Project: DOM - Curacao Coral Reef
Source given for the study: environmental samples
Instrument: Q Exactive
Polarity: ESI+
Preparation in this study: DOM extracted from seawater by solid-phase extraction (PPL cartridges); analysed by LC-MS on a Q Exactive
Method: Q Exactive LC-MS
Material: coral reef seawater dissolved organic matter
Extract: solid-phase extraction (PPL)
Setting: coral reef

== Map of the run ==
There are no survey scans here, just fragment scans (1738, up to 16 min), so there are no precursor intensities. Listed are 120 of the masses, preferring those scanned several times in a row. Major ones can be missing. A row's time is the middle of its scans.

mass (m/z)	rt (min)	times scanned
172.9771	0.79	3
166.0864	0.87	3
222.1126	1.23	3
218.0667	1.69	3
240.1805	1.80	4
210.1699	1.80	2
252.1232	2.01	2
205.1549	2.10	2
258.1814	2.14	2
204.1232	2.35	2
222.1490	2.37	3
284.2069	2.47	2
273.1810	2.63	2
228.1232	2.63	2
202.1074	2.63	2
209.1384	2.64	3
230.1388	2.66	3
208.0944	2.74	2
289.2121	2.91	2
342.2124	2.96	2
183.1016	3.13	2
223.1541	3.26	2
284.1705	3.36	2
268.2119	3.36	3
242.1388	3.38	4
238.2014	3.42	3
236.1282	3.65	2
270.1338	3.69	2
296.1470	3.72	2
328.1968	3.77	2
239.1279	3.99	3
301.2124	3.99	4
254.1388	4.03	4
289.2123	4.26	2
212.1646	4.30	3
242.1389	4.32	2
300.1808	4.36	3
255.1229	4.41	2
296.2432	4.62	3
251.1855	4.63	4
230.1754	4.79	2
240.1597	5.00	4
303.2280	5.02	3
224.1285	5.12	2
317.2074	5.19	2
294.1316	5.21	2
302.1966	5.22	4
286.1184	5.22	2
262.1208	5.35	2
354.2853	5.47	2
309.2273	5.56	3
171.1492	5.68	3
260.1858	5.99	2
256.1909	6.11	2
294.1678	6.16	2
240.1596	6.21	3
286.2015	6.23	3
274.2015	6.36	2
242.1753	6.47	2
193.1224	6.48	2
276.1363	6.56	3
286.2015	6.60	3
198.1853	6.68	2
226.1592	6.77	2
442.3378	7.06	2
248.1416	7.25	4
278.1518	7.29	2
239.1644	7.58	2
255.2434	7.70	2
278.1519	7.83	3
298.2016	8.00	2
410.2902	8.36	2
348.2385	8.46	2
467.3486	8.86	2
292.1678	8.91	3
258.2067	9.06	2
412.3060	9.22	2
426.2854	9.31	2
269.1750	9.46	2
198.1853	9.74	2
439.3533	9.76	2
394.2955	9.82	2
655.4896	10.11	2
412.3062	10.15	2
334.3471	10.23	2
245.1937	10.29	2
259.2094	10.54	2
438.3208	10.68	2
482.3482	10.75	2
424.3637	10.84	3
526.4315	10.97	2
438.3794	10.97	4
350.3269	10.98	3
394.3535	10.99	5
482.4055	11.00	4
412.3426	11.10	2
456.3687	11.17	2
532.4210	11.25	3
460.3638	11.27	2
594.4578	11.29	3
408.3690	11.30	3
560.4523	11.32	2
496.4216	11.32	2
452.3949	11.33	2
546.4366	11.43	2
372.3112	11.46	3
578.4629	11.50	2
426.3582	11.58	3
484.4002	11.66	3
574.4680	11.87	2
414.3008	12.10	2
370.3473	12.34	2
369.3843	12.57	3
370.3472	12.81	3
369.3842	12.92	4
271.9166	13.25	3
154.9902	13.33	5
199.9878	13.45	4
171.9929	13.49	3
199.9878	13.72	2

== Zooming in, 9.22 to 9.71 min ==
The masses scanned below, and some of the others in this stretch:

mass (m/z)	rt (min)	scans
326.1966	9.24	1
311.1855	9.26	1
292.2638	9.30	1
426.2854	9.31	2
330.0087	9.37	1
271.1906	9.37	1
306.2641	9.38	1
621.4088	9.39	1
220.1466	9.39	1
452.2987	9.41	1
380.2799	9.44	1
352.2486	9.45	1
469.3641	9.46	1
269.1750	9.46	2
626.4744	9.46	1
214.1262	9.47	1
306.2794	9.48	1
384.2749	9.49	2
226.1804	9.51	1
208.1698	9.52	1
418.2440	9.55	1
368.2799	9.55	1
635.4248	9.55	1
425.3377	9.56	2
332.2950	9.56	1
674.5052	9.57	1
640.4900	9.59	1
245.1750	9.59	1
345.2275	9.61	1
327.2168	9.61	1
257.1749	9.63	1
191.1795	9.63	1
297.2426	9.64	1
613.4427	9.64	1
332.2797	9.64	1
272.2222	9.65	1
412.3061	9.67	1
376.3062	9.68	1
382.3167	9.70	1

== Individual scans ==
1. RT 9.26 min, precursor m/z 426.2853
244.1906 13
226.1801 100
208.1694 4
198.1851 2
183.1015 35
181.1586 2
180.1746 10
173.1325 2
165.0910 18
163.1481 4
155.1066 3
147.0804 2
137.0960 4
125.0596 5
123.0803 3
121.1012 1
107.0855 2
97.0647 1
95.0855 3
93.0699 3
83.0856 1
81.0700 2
Likely formula C23H39NO6 ([M+H]+, ion C23H40NO6+).

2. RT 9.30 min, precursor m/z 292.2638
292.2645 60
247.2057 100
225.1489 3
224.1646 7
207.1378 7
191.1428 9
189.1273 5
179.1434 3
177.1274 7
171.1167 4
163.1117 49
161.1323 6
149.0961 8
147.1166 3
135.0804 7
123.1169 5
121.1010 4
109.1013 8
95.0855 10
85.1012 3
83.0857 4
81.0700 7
Composition C19H34NO+; not identified further.

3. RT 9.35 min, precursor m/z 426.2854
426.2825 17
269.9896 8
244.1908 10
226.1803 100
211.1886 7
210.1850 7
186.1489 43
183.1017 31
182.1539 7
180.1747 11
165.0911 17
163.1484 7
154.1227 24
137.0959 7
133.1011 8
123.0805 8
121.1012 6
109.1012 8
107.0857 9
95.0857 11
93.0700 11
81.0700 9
Likely formula C23H39NO6 ([M+H]+, ion C23H40NO6+).

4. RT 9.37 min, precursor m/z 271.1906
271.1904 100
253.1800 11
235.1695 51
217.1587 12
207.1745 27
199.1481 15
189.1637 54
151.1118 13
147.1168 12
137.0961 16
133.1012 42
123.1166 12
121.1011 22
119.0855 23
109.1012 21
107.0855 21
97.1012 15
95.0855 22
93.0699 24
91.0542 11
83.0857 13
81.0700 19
Mass differences fit H2O to 253.1800, 2 H2O to 235.1695, 3 H2O to 217.1587, CH2O2 + H2O to 207.1745. Likely formula C15H26O4 ([M+H]+, ion C15H27O4+).

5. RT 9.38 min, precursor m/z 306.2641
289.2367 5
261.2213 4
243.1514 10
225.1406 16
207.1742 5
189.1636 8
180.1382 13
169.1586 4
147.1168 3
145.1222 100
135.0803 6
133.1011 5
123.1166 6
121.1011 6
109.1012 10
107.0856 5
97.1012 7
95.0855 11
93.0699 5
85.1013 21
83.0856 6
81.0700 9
Best ion formula, uncertain: C16H36NO4+. A better scan would help confirm this.

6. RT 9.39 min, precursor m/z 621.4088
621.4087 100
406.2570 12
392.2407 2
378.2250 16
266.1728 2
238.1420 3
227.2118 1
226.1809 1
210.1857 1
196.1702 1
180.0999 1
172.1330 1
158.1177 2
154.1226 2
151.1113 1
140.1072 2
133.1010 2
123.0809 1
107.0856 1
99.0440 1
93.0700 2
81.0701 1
Fragments with one fitting formula: 158.1177 C8H16NO2+, 154.1226 C9H16NO+, 140.1072 C8H14NO+, 133.1010 C10H13+, 93.0700 C7H9+. Formula candidates: C32H58N2NaO8+, score 0.24. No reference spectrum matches.

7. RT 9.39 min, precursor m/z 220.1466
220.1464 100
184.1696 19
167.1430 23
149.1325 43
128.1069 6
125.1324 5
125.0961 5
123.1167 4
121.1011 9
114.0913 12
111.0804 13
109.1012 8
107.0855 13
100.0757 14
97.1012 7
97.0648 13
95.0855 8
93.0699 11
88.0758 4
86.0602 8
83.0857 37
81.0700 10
Mass differences fit HCl to 184.1696. Best ion formula, uncertain: C11H23ClNO+.

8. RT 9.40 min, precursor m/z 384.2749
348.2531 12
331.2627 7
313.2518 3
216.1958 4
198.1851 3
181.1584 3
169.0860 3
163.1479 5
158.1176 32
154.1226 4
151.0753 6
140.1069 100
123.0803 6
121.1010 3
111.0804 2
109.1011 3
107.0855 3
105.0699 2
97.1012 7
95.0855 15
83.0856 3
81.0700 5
Likely formula C21H37NO5 ([M+H]+, ion C21H38NO5+).
Ranked candidates for C21H37NO5 [M+H]+: O=C(O)CCCCCCCCCCCC(=O)NCC1CCC(C(=O)O)CC1 (in silico) 0.12; not listed 0.88

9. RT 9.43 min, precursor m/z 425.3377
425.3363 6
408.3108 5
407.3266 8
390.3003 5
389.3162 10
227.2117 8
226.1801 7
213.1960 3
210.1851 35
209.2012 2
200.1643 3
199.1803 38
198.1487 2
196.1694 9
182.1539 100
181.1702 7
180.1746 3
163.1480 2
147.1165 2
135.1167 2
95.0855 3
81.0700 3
Composition C24H45N2O4+; not identified further.

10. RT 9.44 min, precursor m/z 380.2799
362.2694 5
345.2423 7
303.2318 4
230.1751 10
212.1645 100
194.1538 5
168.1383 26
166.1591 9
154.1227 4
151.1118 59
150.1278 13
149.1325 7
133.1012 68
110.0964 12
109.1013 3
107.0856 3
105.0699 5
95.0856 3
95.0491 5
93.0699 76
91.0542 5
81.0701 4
Likely formula C22H37NO4 ([M+H]+, ion C22H38NO4+). Likely class: Fatty Acyls.

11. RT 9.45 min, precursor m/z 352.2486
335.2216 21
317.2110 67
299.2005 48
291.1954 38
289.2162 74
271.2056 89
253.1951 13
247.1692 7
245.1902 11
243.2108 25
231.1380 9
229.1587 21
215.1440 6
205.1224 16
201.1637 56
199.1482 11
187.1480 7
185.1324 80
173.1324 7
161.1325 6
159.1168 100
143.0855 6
Likely formula C20H30O4 ([M+NH4]+, ion C20H34NO4+).

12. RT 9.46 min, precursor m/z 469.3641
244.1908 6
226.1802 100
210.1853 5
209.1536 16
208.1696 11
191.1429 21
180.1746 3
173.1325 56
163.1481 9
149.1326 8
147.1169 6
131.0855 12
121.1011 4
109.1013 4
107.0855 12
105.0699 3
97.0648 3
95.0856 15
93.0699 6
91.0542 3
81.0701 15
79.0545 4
Best ion formula, uncertain: C26H49N2O5+.

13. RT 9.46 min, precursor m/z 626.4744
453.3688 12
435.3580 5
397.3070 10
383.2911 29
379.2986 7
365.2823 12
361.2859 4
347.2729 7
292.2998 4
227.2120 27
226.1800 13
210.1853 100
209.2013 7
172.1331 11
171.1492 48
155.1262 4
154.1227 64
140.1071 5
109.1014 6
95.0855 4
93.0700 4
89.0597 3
Fragments with one fitting formula: 172.1331 C9H18NO2+, 171.1492 C9H19N2O+, 154.1227 C9H16NO+, 140.1071 C8H14NO+, 109.1014 C8H13+. Formula: undetermined. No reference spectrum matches.

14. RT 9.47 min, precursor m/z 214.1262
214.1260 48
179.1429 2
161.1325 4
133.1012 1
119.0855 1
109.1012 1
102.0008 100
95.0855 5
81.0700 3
Composition C11H20NOS+; not identified further.

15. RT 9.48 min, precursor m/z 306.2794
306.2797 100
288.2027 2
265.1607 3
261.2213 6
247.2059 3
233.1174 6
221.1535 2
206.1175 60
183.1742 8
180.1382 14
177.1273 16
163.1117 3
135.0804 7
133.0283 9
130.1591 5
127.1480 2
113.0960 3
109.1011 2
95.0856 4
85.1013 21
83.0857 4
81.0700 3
Mass differences fit C2H7N to 261.2213. Best ion formula, uncertain: C20H36NO+.

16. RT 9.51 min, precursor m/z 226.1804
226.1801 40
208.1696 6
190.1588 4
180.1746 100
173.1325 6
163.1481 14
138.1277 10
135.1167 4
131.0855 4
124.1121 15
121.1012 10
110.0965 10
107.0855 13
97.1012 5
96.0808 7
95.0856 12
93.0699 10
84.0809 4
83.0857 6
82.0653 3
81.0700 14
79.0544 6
Composition C13H24NO2+; not identified further.

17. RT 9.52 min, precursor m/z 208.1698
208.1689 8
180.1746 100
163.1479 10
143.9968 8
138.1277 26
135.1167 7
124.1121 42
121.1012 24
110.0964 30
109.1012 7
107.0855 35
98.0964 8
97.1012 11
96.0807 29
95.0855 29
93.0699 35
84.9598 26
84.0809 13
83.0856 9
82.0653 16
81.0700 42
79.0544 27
Composition C13H22NO+; not identified further.
Ranked candidates for C13H23NO2 [M+H-H2O]+: 12-cyanododecanoic acid, N#CCCCCCCCCCCCC(=O)O 0.11; not listed 0.89

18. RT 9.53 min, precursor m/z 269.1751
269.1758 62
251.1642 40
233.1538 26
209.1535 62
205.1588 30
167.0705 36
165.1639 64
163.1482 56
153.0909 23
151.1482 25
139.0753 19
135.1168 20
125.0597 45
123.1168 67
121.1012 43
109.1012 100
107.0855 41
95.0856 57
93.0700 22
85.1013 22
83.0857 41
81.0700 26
Composition C15H25O4+; not identified further.

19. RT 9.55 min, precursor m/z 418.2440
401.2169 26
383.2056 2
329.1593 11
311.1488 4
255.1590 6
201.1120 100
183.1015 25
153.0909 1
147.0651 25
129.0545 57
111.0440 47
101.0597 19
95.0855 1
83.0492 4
Formula C20H32O8, ion [M+NH4]+. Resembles (AA-BD)2 cylic (C1(=O)CCCCC(=O)OCCCCOC(=O)CCCCC(=O)OCCCCO1) but not peak for peak; possibly an isomer.

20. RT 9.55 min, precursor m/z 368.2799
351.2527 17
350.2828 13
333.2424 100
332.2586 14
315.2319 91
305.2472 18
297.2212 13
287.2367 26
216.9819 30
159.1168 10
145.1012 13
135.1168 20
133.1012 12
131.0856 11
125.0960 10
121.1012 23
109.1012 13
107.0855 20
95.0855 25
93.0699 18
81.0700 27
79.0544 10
Composition C21H38NO4+; not identified further.

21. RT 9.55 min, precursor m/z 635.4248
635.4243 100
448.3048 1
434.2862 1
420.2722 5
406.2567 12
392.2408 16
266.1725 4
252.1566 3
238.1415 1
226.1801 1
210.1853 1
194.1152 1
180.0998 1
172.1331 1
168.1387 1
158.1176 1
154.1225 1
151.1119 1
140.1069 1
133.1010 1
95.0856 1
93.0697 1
Fragments with one fitting formula: 172.1331 C9H18NO2+, 158.1176 C8H16NO2+, 154.1225 C9H16NO+, 140.1069 C8H14NO+, 93.0697 C7H9+. Formula candidates: C33H60N2NaO8+, score 0.23. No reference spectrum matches.

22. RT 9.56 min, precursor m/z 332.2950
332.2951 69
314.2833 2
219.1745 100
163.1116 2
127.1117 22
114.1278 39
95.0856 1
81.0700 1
Composition C22H38NO+; not identified further.

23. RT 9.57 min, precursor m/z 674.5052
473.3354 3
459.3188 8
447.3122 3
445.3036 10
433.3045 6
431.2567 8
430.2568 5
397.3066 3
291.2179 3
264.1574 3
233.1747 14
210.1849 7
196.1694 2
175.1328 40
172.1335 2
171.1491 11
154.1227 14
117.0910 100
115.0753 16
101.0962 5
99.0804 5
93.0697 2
[M+NH4]+ of C33H68O12; best candidate, uncertain: PPG (11), CC(O)COC(C)COC(C)COC(C)COC(C)COC(C)COC(C)COC(C)COC(C)COC(C)COC(C)CO.
Ranked candidates for C33H68O12 [M+NH4]+: PPG (11), CC(O)COC(C)COC(C)COC(C)COC(C)COC(C)COC(C)COC(C)COC(C)COC(C)COC(C)CO 0.67; not listed 0.33

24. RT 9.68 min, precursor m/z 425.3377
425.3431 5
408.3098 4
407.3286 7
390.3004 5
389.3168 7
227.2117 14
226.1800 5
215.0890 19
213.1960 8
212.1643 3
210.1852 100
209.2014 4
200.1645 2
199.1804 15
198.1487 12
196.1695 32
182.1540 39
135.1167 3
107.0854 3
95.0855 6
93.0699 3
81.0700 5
Likely formula C24H44N2O4 ([M+H]+, ion C24H45N2O4+).

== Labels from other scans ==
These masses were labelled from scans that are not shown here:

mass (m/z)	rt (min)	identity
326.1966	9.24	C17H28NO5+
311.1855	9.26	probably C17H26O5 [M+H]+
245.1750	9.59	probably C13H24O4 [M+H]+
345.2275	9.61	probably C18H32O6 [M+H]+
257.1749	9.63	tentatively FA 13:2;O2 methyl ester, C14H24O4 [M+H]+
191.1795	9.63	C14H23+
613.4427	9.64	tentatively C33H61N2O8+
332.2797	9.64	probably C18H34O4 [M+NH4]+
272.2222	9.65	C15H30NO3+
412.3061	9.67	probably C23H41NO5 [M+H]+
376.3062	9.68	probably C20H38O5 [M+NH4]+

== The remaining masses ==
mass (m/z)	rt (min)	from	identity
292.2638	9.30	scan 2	C19H34NO+
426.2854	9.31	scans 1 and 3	probably C23H39NO6 [M+H]+
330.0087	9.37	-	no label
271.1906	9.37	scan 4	probably C15H26O4 [M+H]+
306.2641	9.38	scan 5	tentatively C16H36NO4+
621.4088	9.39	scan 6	no label
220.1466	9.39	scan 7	tentatively C11H23ClNO+
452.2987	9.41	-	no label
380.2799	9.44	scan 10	probably C22H37NO4 [M+H]+
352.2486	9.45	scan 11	probably C20H30O4 [M+NH4]+
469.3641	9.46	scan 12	tentatively C26H49N2O5+
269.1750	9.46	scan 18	C15H25O4+
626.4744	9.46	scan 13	no label
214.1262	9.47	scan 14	C11H20NOS+
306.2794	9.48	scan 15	tentatively C20H36NO+
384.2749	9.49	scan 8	probably C21H37NO5 [M+H]+
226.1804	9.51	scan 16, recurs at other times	C13H24NO2+ (perhaps background, or a peak's tail)
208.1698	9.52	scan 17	C13H22NO+
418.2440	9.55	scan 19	tentatively (AA-BD)2 cylic or an isomer, C20H32O8 [M+NH4]+, usually a lab contaminant
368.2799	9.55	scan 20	C21H38NO4+
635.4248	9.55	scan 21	no label
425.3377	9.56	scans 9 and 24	probably C24H44N2O4 [M+H]+
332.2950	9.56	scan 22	C22H38NO+
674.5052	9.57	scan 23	tentatively PPG (11), C33H68O12 [M+NH4]+, usually a lab contaminant
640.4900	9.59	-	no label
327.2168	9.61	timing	probably [M+H-H2O]+ of the molecule that gives 345.2275 (C18H32O6)
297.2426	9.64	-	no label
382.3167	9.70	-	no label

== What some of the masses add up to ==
- At 9.61 min, 2 masses probably come from one molecule, C18H32O6: 345.2275 [M+H]+ and 327.2168 [M+H-H2O]+.